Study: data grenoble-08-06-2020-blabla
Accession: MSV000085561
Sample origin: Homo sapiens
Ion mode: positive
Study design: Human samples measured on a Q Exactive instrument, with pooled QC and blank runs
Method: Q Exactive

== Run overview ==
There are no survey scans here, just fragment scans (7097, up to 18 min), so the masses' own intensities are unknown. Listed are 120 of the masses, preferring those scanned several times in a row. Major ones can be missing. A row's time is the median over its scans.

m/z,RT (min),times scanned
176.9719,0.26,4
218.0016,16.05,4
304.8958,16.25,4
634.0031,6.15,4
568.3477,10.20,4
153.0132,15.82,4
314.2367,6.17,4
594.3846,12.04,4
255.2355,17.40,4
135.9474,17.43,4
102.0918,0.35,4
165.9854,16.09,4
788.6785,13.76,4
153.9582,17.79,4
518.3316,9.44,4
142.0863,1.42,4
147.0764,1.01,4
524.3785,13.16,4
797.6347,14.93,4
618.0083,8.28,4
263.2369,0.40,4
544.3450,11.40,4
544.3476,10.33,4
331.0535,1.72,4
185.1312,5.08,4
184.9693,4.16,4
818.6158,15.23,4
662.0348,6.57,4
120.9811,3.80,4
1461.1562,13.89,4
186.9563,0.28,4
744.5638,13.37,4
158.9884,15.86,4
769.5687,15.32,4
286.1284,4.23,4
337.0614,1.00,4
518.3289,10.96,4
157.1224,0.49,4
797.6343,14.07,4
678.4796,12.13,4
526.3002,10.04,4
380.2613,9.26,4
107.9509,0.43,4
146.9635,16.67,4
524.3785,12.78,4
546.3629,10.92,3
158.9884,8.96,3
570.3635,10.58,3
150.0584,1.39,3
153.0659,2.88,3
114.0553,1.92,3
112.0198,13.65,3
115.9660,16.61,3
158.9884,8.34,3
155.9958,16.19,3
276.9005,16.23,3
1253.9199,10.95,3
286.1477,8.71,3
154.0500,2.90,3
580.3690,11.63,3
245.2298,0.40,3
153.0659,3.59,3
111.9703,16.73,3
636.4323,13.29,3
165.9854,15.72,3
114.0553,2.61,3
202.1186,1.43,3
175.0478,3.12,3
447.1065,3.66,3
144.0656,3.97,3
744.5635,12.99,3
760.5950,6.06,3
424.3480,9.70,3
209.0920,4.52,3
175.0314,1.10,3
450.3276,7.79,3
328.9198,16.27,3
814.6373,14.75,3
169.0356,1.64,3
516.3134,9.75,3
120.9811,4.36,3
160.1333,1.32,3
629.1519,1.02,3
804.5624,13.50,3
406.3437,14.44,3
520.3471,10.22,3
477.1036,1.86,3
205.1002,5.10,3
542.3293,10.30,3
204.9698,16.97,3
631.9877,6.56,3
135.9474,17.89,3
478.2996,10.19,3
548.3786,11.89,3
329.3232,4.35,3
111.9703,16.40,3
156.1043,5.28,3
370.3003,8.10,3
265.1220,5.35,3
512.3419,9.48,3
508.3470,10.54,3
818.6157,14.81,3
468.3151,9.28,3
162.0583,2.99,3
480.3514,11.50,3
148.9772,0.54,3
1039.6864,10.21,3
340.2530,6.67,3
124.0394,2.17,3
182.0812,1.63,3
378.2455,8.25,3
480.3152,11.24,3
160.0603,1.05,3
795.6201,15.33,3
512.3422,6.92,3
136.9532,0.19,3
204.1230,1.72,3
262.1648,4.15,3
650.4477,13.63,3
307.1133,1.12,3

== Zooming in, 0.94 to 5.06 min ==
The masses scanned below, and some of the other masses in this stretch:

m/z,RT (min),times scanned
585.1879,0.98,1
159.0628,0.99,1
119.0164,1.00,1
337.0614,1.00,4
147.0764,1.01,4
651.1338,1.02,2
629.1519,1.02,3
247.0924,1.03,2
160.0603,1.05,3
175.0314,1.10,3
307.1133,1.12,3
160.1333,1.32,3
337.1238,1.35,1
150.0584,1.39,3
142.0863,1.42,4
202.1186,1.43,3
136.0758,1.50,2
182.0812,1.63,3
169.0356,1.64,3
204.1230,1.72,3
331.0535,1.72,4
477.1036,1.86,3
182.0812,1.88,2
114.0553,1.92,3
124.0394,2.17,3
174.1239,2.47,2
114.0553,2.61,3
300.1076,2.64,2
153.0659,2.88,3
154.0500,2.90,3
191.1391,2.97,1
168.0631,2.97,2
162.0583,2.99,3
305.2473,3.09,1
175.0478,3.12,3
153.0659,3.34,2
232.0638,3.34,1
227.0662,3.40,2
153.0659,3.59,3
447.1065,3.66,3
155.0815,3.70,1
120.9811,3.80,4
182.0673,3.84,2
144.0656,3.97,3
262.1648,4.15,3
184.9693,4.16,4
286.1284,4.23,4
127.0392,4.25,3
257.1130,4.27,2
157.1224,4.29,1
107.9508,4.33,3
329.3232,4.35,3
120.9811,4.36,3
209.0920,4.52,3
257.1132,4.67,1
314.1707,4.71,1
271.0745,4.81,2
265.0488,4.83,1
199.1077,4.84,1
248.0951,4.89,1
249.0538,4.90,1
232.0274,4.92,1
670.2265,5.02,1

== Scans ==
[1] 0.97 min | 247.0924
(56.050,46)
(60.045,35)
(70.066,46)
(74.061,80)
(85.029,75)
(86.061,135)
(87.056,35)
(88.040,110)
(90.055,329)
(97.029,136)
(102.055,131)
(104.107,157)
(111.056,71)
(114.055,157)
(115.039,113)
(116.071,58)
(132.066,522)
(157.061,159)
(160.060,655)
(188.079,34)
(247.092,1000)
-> Ion formula C9H15N2O6+; adduct and structure open. Estimated probability 0.97.
Peak assignments:
  m/z 56.050 C3H6N+
  m/z 60.045 C2H6NO+
  m/z 70.066 C4H8N+
  m/z 74.061 C3H8NO+
  m/z 85.029 C4H5O2+
  m/z 86.061 C4H8NO+
  m/z 87.056 C3H7N2O+
  m/z 88.040 C3H6NO2+
  m/z 90.055 C3H8NO2+
  m/z 97.029 C5H5O2+
  m/z 102.055 C4H8NO2+
  m/z 111.056 C5H7N2O+
  m/z 114.055 C5H8NO2+
  m/z 115.039 C5H7O3+
  m/z 116.071 C5H10NO2+
  m/z 132.066 C5H10NO3+
  m/z 157.061 C6H9N2O3+
  m/z 160.060 C6H10NO4+
  m/z 247.092 C9H15N2O6+ (precursor)

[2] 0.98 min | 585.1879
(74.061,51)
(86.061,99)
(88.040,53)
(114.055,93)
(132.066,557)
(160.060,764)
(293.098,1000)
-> Ion formula C20H33N4O16+; adduct and structure open. Estimated probability 0.99. Class: Carboxylic acids and derivatives.
Peak assignments:
  m/z 74.061 C3H8NO+
  m/z 86.061 C4H8NO+
  m/z 88.040 C3H6NO2+
  m/z 114.055 C5H8NO2+
  m/z 132.066 C5H10NO3+
  m/z 160.060 C6H10NO4+

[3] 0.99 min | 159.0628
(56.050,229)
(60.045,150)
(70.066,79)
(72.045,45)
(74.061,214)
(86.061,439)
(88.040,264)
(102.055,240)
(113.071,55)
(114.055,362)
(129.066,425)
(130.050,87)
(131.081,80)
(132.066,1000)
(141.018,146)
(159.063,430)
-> Ion formula C5H12NaO4+; adduct and structure open. Another ion of the same compound would help confirm this. Some main peaks are unassigned, so the spectrum may be mixed.

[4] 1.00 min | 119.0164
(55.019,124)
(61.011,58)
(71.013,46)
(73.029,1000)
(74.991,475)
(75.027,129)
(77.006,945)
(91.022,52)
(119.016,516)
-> Neutral losses: C2H2O to 77.006, CO2 to 75.027.

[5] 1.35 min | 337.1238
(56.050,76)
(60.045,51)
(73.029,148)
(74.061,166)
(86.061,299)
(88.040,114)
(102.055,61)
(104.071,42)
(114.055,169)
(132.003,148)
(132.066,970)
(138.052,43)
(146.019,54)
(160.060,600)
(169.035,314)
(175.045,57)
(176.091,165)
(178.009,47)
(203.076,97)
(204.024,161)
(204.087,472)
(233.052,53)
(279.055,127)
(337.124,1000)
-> C12H21N2O9+; most likely C12H20N2O9 as [M+H]+. No structure assigned. Estimated probability 0.98.
Peak assignments:
  m/z 56.050 C3H6N+
  m/z 60.045 C2H6NO+
  m/z 73.029 C3H5O2+
  m/z 74.061 C3H8NO+
  m/z 86.061 C4H8NO+
  m/z 88.040 C3H6NO2+
  m/z 102.055 C4H8NO2+
  m/z 104.071 C4H10NO2+
  m/z 114.055 C5H8NO2+
  m/z 132.066 C5H10NO3+
  m/z 160.060 C6H10NO4+
  m/z 169.035 C4H9O7+
  m/z 176.091 C7H14NO4+
  m/z 204.087 C8H14NO5+
  m/z 337.124 C12H21N2O9+ (precursor)

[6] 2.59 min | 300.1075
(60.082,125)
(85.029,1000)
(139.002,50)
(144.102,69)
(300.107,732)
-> C13H18NO7+; most likely C13H17NO7 as [M+H]+. No structure assigned. Estimated probability 0.94. Class: Furans.
Peak assignments:
  m/z 60.082 C3H10N+
  m/z 85.029 C4H5O2+
  m/z 144.102 C7H14NO2+
  m/z 300.107 C13H18NO7+ (precursor)
Possible structures for C13H17NO7 [M+H]+ (probability):
  C[N+](C)(C)CC(CC(=O)[O-])OC(=O)c1ccc(C(=O)O)o1 (in silico) 20%
  not listed 80%

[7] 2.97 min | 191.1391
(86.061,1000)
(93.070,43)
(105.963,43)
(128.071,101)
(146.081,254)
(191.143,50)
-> Ion formula C8H19N2O3+; adduct and structure open. Estimated probability 0.96.
Peak assignments:
  m/z 86.061 C4H8NO+
  m/z 93.070 C7H9+
  m/z 128.071 C6H10NO2+
  m/z 146.081 C6H12NO3+

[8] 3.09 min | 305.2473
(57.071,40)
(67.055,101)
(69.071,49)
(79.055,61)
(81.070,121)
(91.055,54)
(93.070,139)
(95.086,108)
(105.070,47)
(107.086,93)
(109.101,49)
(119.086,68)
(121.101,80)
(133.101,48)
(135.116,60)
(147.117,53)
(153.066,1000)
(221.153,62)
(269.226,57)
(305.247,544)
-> Ion formula C20H33O2+; adduct and structure open.

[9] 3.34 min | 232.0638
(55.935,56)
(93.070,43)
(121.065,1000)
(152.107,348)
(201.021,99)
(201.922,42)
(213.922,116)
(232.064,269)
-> N-Methyltyramine sulfate, CNCCc1ccc(OS(=O)(=O)O)cc1; C9H13NO4S, [M+H]+. No standard was run. Estimated probability 0.92. Class: Organic sulfuric acids and derivatives.
Peak assignments:
  m/z 93.070 C7H9+
  m/z 121.065 C8H9O+
  m/z 152.107 C9H14NO+ (piece *Oc1ccc(CCNC)cc1)
  m/z 201.021 C8H9O4S+
  m/z 232.064 C9H14NO4S+ (precursor)
Possible structures for C9H13NO4S [M+H]+ (probability):
  N-Methyltyramine sulfate, CNCCc1ccc(OS(=O)(=O)O)cc1 92%
  not listed 8%

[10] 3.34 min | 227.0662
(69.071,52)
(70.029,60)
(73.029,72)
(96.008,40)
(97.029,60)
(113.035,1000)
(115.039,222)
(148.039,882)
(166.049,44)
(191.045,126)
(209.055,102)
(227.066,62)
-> C9H11N2O5+; most likely C9H10N2O5 as [M+H]+. No structure assigned. Estimated probability 0.78.
Peak assignments:
  m/z 69.071 C5H9+
  m/z 70.029 C3H4NO+
  m/z 73.029 C3H5O2+
  m/z 96.008 C4H2NO2+
  m/z 97.029 C5H5O2+
  m/z 113.035 C4H5N2O2+
  m/z 148.039 C8H6NO2+
  m/z 166.049 C8H8NO3+
  m/z 191.045 C9H7N2O3+
  m/z 209.055 C9H9N2O4+
  m/z 227.066 C9H11N2O5+ (precursor)
Possible structures for C9H10N2O5 [M+H]+ (probability):
  O=c1ccn(C2=CC(O)C(CO)O2)c(=O)[nH]1 16%
  O=c1ccn(C2OC(CO)=CC2O)c(=O)[nH]1 12%
  O=c1ccn2c(n1)OCC1OC2C(O)C1O 4%
  O=c1ccn2c(n1)OC1C(CO)OC2C1O 3%
  not listed 65%

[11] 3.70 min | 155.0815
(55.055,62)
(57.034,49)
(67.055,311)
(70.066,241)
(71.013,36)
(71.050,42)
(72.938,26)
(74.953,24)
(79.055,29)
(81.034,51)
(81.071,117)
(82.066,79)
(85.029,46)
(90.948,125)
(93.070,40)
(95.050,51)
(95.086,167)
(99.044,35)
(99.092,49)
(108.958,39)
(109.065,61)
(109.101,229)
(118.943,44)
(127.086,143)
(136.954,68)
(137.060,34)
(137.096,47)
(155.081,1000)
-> Ion formula C7H11N2O2+; adduct and structure open. Estimated probability 0.99.
Peak assignments:
  m/z 55.055 C4H7+
  m/z 57.034 C3H5O+
  m/z 67.055 C5H7+
  m/z 70.066 C4H8N+
  m/z 71.013 C3H3O2+
  m/z 71.050 C4H7O+
  m/z 79.055 C6H7+
  m/z 81.034 C5H5O+
  m/z 81.071 C6H9+
  m/z 82.066 C5H8N+
  m/z 85.029 C4H5O2+
  m/z 95.050 C6H7O+
  m/z 99.044 C5H7O2+
  m/z 99.092 C5H11N2+
  m/z 127.086 C6H11N2O+
  m/z 155.081 C7H11N2O2+ (precursor)

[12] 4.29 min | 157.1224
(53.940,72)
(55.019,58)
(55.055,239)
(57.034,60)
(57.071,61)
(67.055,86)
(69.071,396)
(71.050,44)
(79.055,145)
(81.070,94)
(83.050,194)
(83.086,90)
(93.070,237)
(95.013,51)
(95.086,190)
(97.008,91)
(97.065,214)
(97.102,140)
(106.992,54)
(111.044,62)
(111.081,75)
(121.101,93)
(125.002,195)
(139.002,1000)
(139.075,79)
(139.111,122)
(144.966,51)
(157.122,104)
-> C9H17O2+; most likely C9H16O2 as [M+H]+. No structure assigned. Estimated probability 0.90.
Peak assignments:
  m/z 55.019 C3H3O+
  m/z 55.055 C4H7+
  m/z 57.034 C3H5O+
  m/z 57.071 C4H9+
  m/z 67.055 C5H7+
  m/z 69.071 C5H9+
  m/z 71.050 C4H7O+
  m/z 79.055 C6H7+
  m/z 81.070 C6H9+
  m/z 83.050 C5H7O+
  m/z 83.086 C6H11+
  m/z 93.070 C7H9+
  m/z 95.086 C7H11+
  m/z 97.065 C6H9O+
  m/z 97.102 C7H13+
  m/z 111.081 C7H11O+
  m/z 121.101 C9H13+
  m/z 139.111 C9H15O+
  m/z 157.122 C9H17O2+ (precursor)

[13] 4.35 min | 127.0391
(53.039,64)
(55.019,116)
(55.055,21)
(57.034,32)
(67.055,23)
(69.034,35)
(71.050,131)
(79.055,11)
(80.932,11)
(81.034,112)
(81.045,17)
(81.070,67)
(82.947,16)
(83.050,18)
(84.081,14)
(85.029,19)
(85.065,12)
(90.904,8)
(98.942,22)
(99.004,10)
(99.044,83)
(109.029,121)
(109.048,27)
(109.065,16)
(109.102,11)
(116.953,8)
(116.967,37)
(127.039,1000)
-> Neutral losses: H2O to 109.029, CO to 99.044, CH2O2 to 81.034, C2H2O3 to 53.039. By mass alone: 109.029 C6H5O2+, 99.044 C5H7O2+, 85.029 C4H5O2+, 83.050 C5H7O+, 81.045 C4H5N2+, 81.034 C5H5O+, 79.055 C6H7+, 71.050 C4H7O+, 69.034 C4H5O+.

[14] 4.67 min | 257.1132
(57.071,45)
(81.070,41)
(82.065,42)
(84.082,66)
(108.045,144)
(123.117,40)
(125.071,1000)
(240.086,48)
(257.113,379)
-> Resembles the [M]+ spectrum of Nicotinamide riboside (NC(=O)c1ccc[n+](C2OC(CO)C(O)C2O)c1, m/z 255.0975); the precursor differs by +H2. Ion formula C11H17N2O5+. Treat the relationship as a lead only.
Peak assignments:
  m/z 82.065 C5H8N+
  m/z 108.045 C6H6NO+
  m/z 125.071 C6H9N2O+
  m/z 257.113 C11H17N2O5+ (precursor)

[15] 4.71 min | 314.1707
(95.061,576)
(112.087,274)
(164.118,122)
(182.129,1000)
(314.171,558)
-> C14H24N3O5+; most likely C14H23N3O5 as [M+H]+. No structure assigned. Estimated probability 0.97.
Peak assignments:
  m/z 95.061 C5H7N2+
  m/z 112.087 C5H10N3+
  m/z 164.118 C9H14N3+
  m/z 182.129 C9H16N3O+
  m/z 314.171 C14H24N3O5+ (precursor)

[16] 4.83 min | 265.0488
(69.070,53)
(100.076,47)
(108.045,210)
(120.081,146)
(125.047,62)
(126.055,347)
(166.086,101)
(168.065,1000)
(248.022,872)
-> C8H13N2O6S+; most likely C8H9NO6S as [M+NH4]+. No structure assigned. Estimated probability 0.96.
Peak assignments:
  m/z 69.070 C5H9+
  m/z 100.076 C5H10NO+
  m/z 108.045 C6H6NO+
  m/z 120.081 C8H10N+
  m/z 126.055 C6H8NO2+
  m/z 168.065 C8H10NO3+
  m/z 248.022 C8H10NO6S+
Possible structures for C8H9NO6S [M+NH4]+ (probability):
  (5-acetamido-2-hydroxyphenyl) hydrogen sulfate, CC(=O)Nc1ccc(O)c(OS(=O)(=O)O)c1 17%
  CC(=O)Nc1ccc(OS(=O)(=O)O)c(O)c1 (in silico) 11%
  4-(acetylamino)-3-hydroxyphenyl hydrogen sulfate, CC(=O)Nc1ccc(OS(=O)(=O)O)cc1O 5%
  not listed 67%

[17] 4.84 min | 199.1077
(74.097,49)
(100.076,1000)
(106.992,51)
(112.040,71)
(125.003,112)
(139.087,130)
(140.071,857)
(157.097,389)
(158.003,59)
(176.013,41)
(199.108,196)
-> Ion formula C9H15N2O3+; adduct and structure open. Estimated probability 0.99.
Peak assignments:
  m/z 74.097 C4H12N+
  m/z 100.076 C5H10NO+
  m/z 112.040 C5H6NO2+
  m/z 139.087 C7H11N2O+
  m/z 140.071 C7H10NO2+
  m/z 157.097 C7H13N2O2+
  m/z 199.108 C9H15N2O3+ (precursor)

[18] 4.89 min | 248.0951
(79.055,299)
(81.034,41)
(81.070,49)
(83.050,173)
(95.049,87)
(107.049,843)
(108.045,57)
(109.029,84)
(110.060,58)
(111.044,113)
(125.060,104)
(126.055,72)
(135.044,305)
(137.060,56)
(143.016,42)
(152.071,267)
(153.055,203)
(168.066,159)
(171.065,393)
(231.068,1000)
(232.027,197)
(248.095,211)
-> Ion formula C10H18NO4S+; adduct and structure open. Estimated probability 0.99.
Peak assignments:
  m/z 79.055 C6H7+
  m/z 81.034 C5H5O+
  m/z 81.070 C6H9+
  m/z 83.050 C5H7O+
  m/z 95.049 C6H7O+
  m/z 107.049 C7H7O+
  m/z 109.029 C6H5O2+
  m/z 111.044 C6H7O2+
  m/z 125.060 C7H9O2+
  m/z 135.044 C8H7O2+
  m/z 137.060 C8H9O2+
  m/z 143.016 C6H7O2S+
  m/z 152.071 C8H10NO2+
  m/z 153.055 C8H9O3+
  m/z 168.066 C8H10NO3+
  m/z 171.065 C8H11O4+
  m/z 231.068 C10H15O4S+
  m/z 248.095 C10H18NO4S+ (precursor)

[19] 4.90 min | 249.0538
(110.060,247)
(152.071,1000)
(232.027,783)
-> Paracetamol sulfate, CC(=O)Nc1ccc(OS(=O)(=O)O)cc1; C8H9NO5S, [M+NH4]+. No standard was run. Estimated probability 0.96. Class: Organic sulfuric acids and derivatives.
Peak assignments:
  m/z 110.060 C6H8NO+
  m/z 152.071 C8H10NO2+ (piece *Oc1ccc(NC(C)=O)cc1)
  m/z 232.027 C8H10NO5S+
Possible structures for C8H9NO5S [M+NH4]+ (probability):
  Paracetamol sulfate, CC(=O)Nc1ccc(OS(=O)(=O)O)cc1 96%
  not listed 4%

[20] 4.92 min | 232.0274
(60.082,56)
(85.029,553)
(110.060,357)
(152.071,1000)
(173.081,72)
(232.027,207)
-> Comes out with scan 19, and together they fit one molecule, C8H9NO5S, as [M+NH4]+ there and [M+H]+ here. So this ion is probably C8H10NO5S+.
Peak assignments:
  m/z 85.029 C4H5O2+
  m/z 110.060 C6H8NO+
  m/z 152.071 C8H10NO2+
  m/z 232.027 C8H10NO5S+ (precursor)

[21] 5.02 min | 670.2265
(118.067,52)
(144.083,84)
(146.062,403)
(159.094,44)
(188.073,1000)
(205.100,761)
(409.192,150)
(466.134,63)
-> Best formula C31H33F2N7O6S as [M+H]+; not identified further.
Peak assignments:
  m/z 118.067 C5H9FNO+
  m/z 144.083 C7H11FNO+
  m/z 146.062 C6H9FNO2+
  m/z 159.094 C7H12FN2O+

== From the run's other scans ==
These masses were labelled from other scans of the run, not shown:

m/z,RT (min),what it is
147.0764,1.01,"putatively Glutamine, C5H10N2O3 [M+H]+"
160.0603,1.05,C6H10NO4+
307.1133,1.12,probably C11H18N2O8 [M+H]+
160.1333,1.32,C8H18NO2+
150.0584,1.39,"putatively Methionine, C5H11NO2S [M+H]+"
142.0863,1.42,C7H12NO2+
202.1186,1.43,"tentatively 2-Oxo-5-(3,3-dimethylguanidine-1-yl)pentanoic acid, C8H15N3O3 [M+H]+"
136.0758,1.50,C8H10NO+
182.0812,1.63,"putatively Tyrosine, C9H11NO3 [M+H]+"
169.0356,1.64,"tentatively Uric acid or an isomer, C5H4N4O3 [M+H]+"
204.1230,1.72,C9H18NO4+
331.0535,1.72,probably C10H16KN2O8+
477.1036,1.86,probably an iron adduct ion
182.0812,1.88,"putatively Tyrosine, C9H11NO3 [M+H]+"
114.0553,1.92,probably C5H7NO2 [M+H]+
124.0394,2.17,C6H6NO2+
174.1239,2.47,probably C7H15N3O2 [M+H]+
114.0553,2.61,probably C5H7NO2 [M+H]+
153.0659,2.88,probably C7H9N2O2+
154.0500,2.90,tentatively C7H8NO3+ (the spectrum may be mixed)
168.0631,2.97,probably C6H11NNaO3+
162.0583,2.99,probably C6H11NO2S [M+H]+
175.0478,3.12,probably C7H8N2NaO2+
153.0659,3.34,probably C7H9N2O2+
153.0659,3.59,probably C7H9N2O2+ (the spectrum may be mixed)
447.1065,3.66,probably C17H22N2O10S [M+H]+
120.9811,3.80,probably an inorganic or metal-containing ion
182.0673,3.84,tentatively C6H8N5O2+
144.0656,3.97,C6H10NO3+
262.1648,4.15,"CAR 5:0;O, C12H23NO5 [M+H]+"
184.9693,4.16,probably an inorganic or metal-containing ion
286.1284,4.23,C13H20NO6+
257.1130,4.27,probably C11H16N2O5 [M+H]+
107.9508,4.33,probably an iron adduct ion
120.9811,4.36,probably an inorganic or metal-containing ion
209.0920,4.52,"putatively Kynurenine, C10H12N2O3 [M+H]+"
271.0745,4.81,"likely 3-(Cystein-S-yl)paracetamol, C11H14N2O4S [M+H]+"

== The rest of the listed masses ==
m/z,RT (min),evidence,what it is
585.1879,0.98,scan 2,C20H33N4O16+
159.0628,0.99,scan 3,probably C5H12NaO4+ (the spectrum may be mixed)
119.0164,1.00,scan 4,unknown
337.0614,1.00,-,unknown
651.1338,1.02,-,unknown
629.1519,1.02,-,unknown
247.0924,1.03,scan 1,C9H15N2O6+
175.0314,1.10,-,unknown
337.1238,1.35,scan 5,probably C12H20N2O9 [M+H]+
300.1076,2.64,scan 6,probably C13H17NO7 [M+H]+
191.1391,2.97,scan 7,C8H19N2O3+
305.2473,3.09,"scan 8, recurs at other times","probably C20H33O2+ (perhaps background, or a peak's tail)"
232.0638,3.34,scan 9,"N-Methyltyramine sulfate, C9H13NO4S [M+H]+"
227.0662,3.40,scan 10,probably C9H10N2O5 [M+H]+
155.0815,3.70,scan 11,C7H11N2O2+
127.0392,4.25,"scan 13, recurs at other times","unknown (perhaps background, or a peak's tail)"
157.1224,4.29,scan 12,probably C9H16O2 [M+H]+
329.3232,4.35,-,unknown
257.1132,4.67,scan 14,C11H17N2O5+
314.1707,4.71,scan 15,probably C14H23N3O5 [M+H]+
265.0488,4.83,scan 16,probably C8H9NO6S [M+NH4]+
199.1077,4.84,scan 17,C9H15N2O3+
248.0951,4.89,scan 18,C10H18NO4S+
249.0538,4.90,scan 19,"Paracetamol sulfate, C8H9NO5S [M+NH4]+"
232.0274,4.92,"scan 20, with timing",probably [M+H]+ of the molecule that gives 249.0538 (Paracetamol sulfate)
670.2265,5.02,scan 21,probably C31H33F2N7O6S [M+H]+

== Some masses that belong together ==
- At 4.90 min, 2 masses probably come from one molecule, Paracetamol sulfate (C8H9NO5S): 249.0538 [M+NH4]+ and 232.0274 [M+H]+.